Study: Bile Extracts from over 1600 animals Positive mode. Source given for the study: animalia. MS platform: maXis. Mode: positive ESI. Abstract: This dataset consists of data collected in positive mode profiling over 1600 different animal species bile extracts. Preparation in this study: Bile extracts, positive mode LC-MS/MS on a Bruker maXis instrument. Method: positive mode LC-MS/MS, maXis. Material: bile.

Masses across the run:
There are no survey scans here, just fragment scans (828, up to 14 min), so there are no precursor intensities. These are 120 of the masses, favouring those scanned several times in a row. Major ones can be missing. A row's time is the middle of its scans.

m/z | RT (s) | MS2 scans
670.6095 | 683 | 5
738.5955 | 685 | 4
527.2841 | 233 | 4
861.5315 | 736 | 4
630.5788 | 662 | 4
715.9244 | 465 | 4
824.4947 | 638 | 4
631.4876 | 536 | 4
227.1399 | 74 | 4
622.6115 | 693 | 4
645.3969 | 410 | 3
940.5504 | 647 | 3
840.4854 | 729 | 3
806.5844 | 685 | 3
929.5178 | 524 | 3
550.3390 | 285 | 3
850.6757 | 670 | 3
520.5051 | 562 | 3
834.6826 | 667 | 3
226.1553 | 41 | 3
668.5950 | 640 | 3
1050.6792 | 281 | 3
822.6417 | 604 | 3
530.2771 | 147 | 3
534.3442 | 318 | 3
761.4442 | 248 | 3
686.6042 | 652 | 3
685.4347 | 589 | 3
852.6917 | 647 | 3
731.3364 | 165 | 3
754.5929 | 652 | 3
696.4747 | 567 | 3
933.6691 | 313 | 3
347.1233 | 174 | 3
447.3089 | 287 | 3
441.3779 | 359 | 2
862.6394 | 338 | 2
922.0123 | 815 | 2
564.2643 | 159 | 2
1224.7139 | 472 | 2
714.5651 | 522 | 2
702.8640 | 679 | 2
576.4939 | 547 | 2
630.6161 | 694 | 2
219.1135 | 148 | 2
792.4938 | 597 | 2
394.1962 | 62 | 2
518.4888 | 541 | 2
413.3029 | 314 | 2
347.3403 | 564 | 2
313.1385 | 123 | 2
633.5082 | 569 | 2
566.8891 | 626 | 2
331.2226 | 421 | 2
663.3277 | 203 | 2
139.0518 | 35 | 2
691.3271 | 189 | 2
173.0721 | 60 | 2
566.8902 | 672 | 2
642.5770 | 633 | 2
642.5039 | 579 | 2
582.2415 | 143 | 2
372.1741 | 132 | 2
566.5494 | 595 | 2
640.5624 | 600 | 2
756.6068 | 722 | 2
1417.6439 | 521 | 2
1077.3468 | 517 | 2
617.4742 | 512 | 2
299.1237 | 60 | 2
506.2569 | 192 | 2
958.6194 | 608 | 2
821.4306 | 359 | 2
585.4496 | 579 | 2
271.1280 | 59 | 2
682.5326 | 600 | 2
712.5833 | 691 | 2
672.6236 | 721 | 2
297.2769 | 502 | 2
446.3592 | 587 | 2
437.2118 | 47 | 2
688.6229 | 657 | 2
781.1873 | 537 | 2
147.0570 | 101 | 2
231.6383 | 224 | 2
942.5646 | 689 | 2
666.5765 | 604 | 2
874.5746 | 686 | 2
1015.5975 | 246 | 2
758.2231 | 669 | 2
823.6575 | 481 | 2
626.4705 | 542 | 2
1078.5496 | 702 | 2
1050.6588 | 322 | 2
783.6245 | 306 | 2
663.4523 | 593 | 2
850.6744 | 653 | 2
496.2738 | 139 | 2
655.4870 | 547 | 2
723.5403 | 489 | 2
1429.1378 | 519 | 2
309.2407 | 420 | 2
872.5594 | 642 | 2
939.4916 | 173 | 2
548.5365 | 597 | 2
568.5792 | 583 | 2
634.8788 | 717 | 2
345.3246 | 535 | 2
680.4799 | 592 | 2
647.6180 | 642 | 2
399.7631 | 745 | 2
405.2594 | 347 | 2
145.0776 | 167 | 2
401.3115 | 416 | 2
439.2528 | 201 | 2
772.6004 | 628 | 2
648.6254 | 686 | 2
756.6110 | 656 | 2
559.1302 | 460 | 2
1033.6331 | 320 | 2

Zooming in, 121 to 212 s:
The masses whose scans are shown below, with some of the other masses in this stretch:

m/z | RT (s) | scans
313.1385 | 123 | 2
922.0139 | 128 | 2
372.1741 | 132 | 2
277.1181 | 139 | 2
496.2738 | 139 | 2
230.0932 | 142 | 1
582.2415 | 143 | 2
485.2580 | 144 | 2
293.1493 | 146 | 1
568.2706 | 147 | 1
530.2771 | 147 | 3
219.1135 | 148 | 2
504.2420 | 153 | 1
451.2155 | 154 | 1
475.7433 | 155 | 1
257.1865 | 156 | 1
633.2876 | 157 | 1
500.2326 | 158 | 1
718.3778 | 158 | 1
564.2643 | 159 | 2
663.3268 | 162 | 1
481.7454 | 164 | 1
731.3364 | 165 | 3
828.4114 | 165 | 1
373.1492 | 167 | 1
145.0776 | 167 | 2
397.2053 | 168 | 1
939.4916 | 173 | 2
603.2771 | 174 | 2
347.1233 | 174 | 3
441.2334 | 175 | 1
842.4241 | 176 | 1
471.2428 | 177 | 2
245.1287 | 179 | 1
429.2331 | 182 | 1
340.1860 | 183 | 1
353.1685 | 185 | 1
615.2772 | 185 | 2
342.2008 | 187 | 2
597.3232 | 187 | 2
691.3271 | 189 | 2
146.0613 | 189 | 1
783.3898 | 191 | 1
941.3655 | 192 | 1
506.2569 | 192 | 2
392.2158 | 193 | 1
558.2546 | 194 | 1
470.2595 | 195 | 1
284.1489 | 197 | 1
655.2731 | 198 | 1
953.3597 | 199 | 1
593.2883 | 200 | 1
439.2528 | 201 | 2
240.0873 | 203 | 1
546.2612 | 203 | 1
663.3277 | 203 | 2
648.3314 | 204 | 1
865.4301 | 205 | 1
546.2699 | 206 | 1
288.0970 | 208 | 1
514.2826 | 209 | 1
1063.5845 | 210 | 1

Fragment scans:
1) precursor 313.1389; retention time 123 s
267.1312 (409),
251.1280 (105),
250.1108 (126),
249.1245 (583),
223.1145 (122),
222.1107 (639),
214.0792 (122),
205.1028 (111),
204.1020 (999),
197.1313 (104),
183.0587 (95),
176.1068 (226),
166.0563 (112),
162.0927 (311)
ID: Ion C14H21N2O6+, likely [M+H]+ of C14H20N2O6; structure open. Class: Carboxylic acids and derivatives.
Annotated peaks:
m/z 162.0927 C10H12NO+
m/z 176.1068 C11H14NO+
m/z 197.1313 C10H17N2O2+
m/z 204.1020 C12H14NO2+
m/z 249.1245 C13H17N2O3+
m/z 250.1108 C13H16NO4+

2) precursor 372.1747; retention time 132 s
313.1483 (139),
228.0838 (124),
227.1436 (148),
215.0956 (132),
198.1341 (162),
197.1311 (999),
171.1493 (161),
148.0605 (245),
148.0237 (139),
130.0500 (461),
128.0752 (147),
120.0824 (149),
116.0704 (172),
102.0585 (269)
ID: Best ion formula, uncertain: C16H26N3O7+. This scan alone may not settle the call.
Annotated peaks:
m/z 116.0704 C5H10NO2+
m/z 120.0824 C8H10N+
m/z 130.0500 C5H8NO3+
m/z 148.0237 C4H6NO5+
m/z 148.0605 C5H10NO4+
m/z 171.1493 C9H19N2O+
m/z 228.0838 C5H14N3O7+

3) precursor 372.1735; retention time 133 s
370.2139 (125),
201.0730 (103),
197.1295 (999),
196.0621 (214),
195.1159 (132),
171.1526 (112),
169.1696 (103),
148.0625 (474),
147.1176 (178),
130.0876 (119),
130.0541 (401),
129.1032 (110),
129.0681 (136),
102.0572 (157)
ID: Best ion formula, uncertain: C16H26N3O7+. This scan alone may not settle the call.
Annotated peaks:
m/z 102.0572 C4H8NO2+
m/z 129.0681 C5H9N2O2+
m/z 129.1032 C6H13N2O+
m/z 130.0876 C6H12NO2+
m/z 147.1176 C11H15+
m/z 148.0625 C5H10NO4+
m/z 169.1696 C10H21N2+
m/z 195.1159 C15H15+
m/z 196.0621 C9H10NO4+
m/z 197.1295 C10H17N2O2+
m/z 201.0730 C4H13N2O7+

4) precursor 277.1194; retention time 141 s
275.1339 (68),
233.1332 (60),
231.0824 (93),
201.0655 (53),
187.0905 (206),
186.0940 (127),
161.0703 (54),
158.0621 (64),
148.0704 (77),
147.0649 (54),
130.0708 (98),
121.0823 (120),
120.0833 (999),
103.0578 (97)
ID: Composition C14H17N2O4+; not identified further. This scan alone may not settle the call. Some main peaks are unassigned, so the spectrum may be mixed.

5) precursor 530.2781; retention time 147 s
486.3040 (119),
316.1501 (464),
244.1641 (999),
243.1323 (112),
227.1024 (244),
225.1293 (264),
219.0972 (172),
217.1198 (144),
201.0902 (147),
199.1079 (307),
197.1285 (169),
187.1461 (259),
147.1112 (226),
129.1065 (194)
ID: Ion C23H40N5O9+, likely [M+H]+ of C23H39N5O9; structure open. This scan alone may not settle the call.
Annotated peaks:
m/z 187.1461 C9H19N2O2+
m/z 197.1285 C10H17N2O2+
m/z 199.1079 C9H15N2O3+
m/z 217.1198 C9H17N2O4+
m/z 219.0972 C8H15N2O5+
m/z 225.1293 C16H17O+
m/z 227.1024 C10H15N2O4+
m/z 244.1641 C11H22N3O3+

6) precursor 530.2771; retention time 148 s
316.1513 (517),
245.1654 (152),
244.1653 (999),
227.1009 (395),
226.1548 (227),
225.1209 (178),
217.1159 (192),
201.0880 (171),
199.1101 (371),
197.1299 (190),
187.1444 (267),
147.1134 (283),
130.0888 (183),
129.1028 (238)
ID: Best ion formula, uncertain: C23H40N5O9+. This scan alone may not settle the call.
Annotated peaks:
m/z 129.1028 C6H13N2O+
m/z 147.1134 C6H15N2O2+
m/z 187.1444 C9H19N2O2+
m/z 197.1299 C10H17N2O2+
m/z 201.0880 C8H13N2O4+
m/z 225.1209 C6H17N4O5+
m/z 226.1548 C11H20N3O2+
m/z 244.1653 C11H22N3O3+
m/z 245.1654 C15H21N2O+
m/z 316.1513 C13H22N3O6+

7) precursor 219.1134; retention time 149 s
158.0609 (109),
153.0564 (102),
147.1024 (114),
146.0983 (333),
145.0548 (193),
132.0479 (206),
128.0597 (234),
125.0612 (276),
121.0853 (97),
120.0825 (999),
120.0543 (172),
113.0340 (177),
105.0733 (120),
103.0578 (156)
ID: Best ion formula, uncertain: C12H15N2O2+.
Annotated peaks:
m/z 113.0340 C4H5N2O2+
m/z 120.0825 C8H10N+
m/z 125.0612 C7H9O2+
m/z 146.0983 C10H12N+
m/z 158.0609 C10H8NO+

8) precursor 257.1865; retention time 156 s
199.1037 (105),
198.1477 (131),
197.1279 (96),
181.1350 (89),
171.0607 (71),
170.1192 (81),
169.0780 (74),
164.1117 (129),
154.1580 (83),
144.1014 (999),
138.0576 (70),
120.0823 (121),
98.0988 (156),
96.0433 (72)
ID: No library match. Candidate ion formulas, none certain: C13H25N2O3+ 0.13. Small ions: 154.1580 C10H20N+.

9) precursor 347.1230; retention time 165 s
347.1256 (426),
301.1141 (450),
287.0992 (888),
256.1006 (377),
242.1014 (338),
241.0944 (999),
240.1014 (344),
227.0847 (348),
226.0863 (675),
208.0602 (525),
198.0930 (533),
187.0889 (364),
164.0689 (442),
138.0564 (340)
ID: Best ion formula, uncertain: C17H19N2O6+. This scan alone may not settle the call.
Annotated peaks:
m/z 138.0564 C7H8NO2+
m/z 187.0889 C11H11N2O+
m/z 198.0930 C13H12NO+
m/z 208.0602 C10H10NO4+
m/z 226.0863 C14H12NO2+
m/z 227.0847 C13H11N2O2+
m/z 240.1014 C15H14NO2+
m/z 242.1014 C11H16NO5+
m/z 256.1006 C15H14NO3+
m/z 347.1256 precursor

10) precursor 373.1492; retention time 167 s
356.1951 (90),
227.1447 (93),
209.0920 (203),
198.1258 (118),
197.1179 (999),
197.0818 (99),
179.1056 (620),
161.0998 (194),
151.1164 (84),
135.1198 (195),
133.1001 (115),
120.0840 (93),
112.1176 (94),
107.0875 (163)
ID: Best ion formula, uncertain: C17H25O9+.
Annotated peaks:
m/z 107.0875 C8H11+
m/z 133.1001 C10H13+
m/z 179.1056 C11H15O2+
m/z 197.0818 C10H13O4+
m/z 197.1179 C11H17O3+
m/z 227.1447 C16H19O+

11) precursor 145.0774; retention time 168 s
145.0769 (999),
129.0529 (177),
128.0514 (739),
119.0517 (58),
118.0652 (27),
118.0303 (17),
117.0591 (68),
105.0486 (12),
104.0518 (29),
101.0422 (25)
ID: [M+H]+ of C9H8N2; best candidate, uncertain: 4-Aminoquinoline, Nc1ccnc2ccccc12.
Annotated peaks:
m/z 128.0514 C9H6N+
m/z 145.0769 precursor
Chance of each structure for C9H8N2 [M+H]+:
57% 4-Aminoquinoline, Nc1ccnc2ccccc12
15% 2-aminoquinoline, Nc1ccc2ccccc2n1
28% not listed

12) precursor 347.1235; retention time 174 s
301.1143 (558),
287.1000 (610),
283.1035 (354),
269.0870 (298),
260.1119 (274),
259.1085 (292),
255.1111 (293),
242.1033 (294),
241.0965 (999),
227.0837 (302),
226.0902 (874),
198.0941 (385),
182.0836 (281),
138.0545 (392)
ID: Ion C17H19N2O6+, likely [M+H]+ of C17H18N2O6; structure open. This scan alone may not settle the call.
Annotated peaks:
m/z 138.0545 C7H8NO2+
m/z 182.0836 C9H12NO3+
m/z 198.0941 C13H12NO+
m/z 227.0837 C13H11N2O2+
m/z 241.0965 C14H13N2O2+
m/z 242.1033 C11H16NO5+
m/z 259.1085 C14H15N2O3+

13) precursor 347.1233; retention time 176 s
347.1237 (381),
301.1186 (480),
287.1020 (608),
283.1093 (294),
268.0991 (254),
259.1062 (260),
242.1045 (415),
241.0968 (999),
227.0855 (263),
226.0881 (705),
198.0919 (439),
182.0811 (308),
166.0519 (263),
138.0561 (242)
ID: Best ion formula, uncertain: C17H19N2O6+.
Annotated peaks:
m/z 138.0561 C7H8NO2+
m/z 166.0519 C8H8NO3+
m/z 182.0811 C9H12NO3+
m/z 198.0919 C13H12NO+
m/z 226.0881 C14H12NO2+
m/z 241.0968 C14H13N2O2+
m/z 242.1045 C11H16NO5+
m/z 268.0991 C16H14NO3+
m/z 283.1093 C16H15N2O3+
m/z 287.1020 C15H15N2O4+
m/z 301.1186 C16H17N2O4+
m/z 347.1237 precursor

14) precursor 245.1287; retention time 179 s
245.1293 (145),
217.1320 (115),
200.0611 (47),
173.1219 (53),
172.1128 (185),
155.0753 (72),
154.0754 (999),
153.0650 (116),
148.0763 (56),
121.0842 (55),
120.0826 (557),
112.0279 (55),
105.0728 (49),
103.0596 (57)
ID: Composition C14H17N2O2+; not identified further.
Annotated peaks:
m/z 120.0826 C8H10N+
m/z 148.0763 C9H10NO+
m/z 153.0650 C7H9N2O2+
m/z 172.1128 C12H14N+
m/z 217.1320 C13H17N2O+
m/z 245.1293 precursor

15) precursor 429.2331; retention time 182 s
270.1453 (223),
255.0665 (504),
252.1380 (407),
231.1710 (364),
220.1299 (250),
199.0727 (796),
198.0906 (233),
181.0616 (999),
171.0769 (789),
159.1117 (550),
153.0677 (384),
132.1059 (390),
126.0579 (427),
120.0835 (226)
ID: Ion C19H33N4O7+, likely [M+H]+ of C19H32N4O7; structure open. This scan alone may not settle the call.
Annotated peaks:
m/z 153.0677 C7H9N2O2+
m/z 159.1117 C7H15N2O2+
m/z 171.0769 C7H11N2O3+
m/z 181.0616 C8H9N2O3+
m/z 199.0727 C8H11N2O4+
m/z 220.1299 C8H18N3O4+
m/z 231.1710 C11H23N2O3+
m/z 270.1453 C12H20N3O4+
Chance of each structure for C19H32N4O7 [M+H]+:
15% CC(C)C(N)C(=O)NC(CC(=O)O)C(=O)N1CCCC1C(=O)NC(C(=O)O)C(C)C (in silico)
85% not listed

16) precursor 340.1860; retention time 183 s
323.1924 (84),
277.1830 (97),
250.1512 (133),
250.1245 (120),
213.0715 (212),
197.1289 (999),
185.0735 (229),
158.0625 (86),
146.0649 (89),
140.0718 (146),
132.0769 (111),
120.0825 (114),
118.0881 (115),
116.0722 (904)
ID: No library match. Formula: undetermined. Small ions: 118.0881 C5H12NO2+, 116.0722 C5H10NO2+.

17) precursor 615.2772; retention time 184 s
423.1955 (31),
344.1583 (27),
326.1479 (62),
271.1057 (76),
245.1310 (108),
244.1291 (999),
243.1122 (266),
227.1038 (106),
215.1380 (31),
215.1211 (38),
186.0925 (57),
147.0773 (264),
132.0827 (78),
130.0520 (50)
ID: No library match. Candidate ion formulas, none certain: C28H43N2O13+ 0.14.

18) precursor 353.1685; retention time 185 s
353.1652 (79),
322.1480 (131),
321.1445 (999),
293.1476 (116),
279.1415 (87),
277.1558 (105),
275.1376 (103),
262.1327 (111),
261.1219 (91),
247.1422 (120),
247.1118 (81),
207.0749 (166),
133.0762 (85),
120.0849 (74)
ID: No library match. Formula: undetermined. Losses from the precursor: CH4O to 321.1445, C2H4O2 to 293.1476.

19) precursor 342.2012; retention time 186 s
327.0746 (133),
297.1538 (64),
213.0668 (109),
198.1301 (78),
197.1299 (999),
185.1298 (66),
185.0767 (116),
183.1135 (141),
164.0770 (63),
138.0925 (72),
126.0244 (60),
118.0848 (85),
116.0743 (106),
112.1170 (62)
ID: Best ion formula, uncertain: C16H28N3O5+. This ion alone may not settle the call.
Annotated peaks:
m/z 118.0848 C5H12NO2+
m/z 138.0925 C8H12NO+
m/z 183.1135 C9H15N2O2+
m/z 185.1298 C9H17N2O2+
m/z 197.1299 C10H17N2O2+
m/z 198.1301 C14H16N+

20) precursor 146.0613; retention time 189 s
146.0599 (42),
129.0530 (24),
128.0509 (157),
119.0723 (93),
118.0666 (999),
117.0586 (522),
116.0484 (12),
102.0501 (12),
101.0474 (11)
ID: Best ion formula, uncertain: C9H8NO+. This scan alone may not settle the call.
Annotated peaks:
m/z 118.0666 C8H8N+
m/z 128.0509 C9H6N+
m/z 146.0599 precursor

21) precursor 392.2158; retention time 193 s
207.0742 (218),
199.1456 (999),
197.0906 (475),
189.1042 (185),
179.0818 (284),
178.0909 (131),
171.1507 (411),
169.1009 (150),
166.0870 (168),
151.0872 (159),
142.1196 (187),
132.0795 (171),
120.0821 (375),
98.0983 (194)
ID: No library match. Formula: undetermined. Small ions: 98.0983 C6H12N+.

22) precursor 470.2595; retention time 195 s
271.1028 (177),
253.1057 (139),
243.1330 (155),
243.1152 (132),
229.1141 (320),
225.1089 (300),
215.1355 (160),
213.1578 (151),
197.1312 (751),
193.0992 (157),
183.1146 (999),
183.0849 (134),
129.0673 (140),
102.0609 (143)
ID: Ion C21H36N5O7+, likely [M+H]+ of C21H35N5O7; structure open. This scan alone may not settle the call.
Annotated peaks:
m/z 129.0673 C5H9N2O2+
m/z 183.1146 C9H15N2O2+
m/z 193.0992 C10H13N2O2+
m/z 225.1089 C7H17N2O6+
m/z 229.1141 C5H17N4O6+
m/z 271.1028 C10H15N4O5+
Chance of each structure for C21H35N5O7 [M+H]+:
6% CC(C)CC(NC(=O)C(CCC(N)=O)NC(=O)C(NC(=O)C1CCC(=O)N1)C(C)C)C(=O)O (in silico)
6% CCC(C)C(NC(=O)C(CCC(N)=O)NC(=O)C(NC(=O)C1CCC(=O)N1)C(C)C)C(=O)O (in silico)
88% not listed

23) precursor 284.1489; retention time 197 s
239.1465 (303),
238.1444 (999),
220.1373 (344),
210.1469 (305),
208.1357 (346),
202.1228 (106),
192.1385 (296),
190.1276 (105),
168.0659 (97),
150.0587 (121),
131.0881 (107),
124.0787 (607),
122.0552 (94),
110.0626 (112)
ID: Best ion formula, uncertain: C14H22NO5+. This scan alone may not settle the call.

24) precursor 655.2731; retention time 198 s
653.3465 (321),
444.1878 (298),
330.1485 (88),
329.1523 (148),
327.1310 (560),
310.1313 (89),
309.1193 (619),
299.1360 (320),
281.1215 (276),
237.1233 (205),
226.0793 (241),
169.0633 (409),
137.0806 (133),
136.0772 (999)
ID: Best ion formula, uncertain: C36H39N4O8+.
Annotated peaks:
m/z 136.0772 C8H10NO+
m/z 237.1233 C12H17N2O3+
m/z 299.1360 C12H19N4O5+
m/z 309.1193 C13H17N4O5+
m/z 327.1310 C13H19N4O6+

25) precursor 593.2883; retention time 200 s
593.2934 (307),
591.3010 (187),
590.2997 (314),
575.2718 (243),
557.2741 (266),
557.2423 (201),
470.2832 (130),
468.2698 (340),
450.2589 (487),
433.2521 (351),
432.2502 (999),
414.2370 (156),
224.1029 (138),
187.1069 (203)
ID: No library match. Formula: undetermined. Losses from the precursor: 2 H2O to 557.2741.

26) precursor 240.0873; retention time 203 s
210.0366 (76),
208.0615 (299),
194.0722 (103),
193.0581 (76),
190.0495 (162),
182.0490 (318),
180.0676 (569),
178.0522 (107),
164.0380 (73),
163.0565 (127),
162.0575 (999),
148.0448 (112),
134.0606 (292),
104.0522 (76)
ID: Composition C11H14NO5+; not identified further. This scan alone may not settle the call. Some main peaks are unassigned, so the spectrum may be mixed.

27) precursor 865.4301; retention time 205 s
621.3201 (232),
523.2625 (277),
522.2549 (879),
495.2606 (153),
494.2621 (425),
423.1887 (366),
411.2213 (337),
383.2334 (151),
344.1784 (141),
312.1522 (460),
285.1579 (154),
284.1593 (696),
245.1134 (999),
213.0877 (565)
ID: Best ion formula, uncertain: C40H57N12O10+. This ion alone may not settle the call.

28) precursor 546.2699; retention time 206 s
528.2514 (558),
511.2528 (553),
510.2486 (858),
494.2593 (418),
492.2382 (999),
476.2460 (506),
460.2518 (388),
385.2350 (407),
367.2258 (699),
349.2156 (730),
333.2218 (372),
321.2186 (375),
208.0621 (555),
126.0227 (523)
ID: Ion C26H44NO9S+, likely [M+H]+ of C26H43NO9S; structure open. Class: Steroids and steroid derivatives. This scan alone may not settle the call.
Annotated peaks:
m/z 126.0227 C2H8NO3S+
m/z 333.2218 C24H29O+
m/z 349.2156 C24H29O2+
m/z 367.2258 C24H31O3+
m/z 385.2350 C24H33O4+
m/z 492.2382 C26H38NO6S+
m/z 510.2486 C26H40NO7S+

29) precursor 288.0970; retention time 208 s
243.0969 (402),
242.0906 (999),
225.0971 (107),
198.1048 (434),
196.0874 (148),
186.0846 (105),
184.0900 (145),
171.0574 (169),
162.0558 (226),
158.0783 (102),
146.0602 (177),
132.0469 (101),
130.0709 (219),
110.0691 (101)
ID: Best ion formula, uncertain: C17H15NNaO2+. This ion alone may not settle the call.

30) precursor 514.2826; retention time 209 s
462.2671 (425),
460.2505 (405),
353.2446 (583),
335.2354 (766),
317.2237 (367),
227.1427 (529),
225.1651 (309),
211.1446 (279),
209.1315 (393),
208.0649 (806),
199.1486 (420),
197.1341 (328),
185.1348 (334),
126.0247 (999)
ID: Ion C26H44NO7S+, likely [M+H]+ of C26H43NO7S; structure open. Class: Steroids and steroid derivatives.
Annotated peaks:
m/z 197.1341 C15H17+
m/z 199.1486 C15H19+
m/z 208.0649 C7H14NO4S+
m/z 209.1315 C16H17+
m/z 225.1651 C17H21+
m/z 227.1427 C16H19O+
m/z 335.2354 C24H31O+
m/z 353.2446 C24H33O2+
m/z 460.2505 C26H38NO4S+
Chance of each structure for C26H43NO7S [M+H]+:
49% 7-oxo-taurodeoxycholate, CC(CCC(=O)NCCS(=O)(=O)O)C1CCC2C3C(=O)CC4CC(O)CCC4(C)C3CC(O)C12C
3% CC(CCC(=O)NCCS(=O)(=O)O)C1CCC23C4C(CC(O)C12C)C1(C)CCC(O)CC1CC43O
48% not listed

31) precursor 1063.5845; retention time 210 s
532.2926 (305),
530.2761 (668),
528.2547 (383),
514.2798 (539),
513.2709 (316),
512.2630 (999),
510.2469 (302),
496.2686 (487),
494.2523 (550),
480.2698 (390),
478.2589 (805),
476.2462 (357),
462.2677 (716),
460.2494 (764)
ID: Ion C52H91N2O16S2+, likely [2M+H]+ of C26H45NO8S; structure open. This ion alone may not settle the call.

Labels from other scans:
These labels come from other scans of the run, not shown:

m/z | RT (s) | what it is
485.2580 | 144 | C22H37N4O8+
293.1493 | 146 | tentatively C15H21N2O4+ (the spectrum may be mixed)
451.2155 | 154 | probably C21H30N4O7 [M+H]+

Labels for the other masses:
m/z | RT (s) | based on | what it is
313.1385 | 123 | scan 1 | probably C14H20N2O6 [M+H]+
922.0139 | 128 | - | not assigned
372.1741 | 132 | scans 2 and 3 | tentatively C16H26N3O7+
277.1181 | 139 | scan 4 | probably C14H17N2O4+ (the spectrum may be mixed)
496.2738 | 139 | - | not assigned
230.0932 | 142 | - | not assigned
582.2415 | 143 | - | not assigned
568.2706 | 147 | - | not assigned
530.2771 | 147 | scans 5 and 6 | probably C23H39N5O9 [M+H]+
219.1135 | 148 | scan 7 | tentatively C12H15N2O2+
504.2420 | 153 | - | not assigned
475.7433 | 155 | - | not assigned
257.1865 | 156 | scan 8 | not assigned
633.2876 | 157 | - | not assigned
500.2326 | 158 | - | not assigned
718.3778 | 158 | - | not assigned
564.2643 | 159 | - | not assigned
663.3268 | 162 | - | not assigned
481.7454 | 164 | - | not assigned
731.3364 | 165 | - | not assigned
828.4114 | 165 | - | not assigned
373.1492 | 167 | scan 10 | tentatively C17H25O9+
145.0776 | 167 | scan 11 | tentatively 4-Aminoquinoline, C9H8N2 [M+H]+
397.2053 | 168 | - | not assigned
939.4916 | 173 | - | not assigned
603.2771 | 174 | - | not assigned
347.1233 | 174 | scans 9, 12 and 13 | probably C17H18N2O6 [M+H]+
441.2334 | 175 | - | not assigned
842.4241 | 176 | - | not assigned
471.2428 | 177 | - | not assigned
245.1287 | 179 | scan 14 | C14H17N2O2+
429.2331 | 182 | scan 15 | probably C19H32N4O7 [M+H]+
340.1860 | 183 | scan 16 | not assigned
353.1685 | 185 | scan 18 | not assigned
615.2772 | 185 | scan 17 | not assigned
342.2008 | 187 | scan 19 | tentatively C16H28N3O5+
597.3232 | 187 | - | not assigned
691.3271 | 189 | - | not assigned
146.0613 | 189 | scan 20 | tentatively C9H8NO+
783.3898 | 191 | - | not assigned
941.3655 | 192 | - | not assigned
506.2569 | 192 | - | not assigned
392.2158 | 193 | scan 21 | not assigned
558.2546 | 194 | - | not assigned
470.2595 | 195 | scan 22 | probably C21H35N5O7 [M+H]+
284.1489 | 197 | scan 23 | tentatively C14H22NO5+
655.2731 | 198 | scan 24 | tentatively C36H39N4O8+
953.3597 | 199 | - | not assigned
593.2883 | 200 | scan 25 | not assigned
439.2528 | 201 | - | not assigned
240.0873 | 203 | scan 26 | probably C11H14NO5+ (the spectrum may be mixed)
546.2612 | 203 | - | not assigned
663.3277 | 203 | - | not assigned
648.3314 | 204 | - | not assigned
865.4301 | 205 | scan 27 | tentatively C40H57N12O10+
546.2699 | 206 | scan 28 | probably C26H43NO9S [M+H]+
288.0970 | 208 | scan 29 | tentatively C17H15NNaO2+
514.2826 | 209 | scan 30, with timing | probably [M+H-H2O]+ of the molecule that gives 1063.5845 (C26H45NO8S)
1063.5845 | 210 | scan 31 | probably C26H45NO8S [2M+H]+

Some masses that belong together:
- At 210 s, 2 masses probably come from one molecule, C26H45NO8S: 1063.5845 [2M+H]+ and 514.2826 [M+H-H2O]+.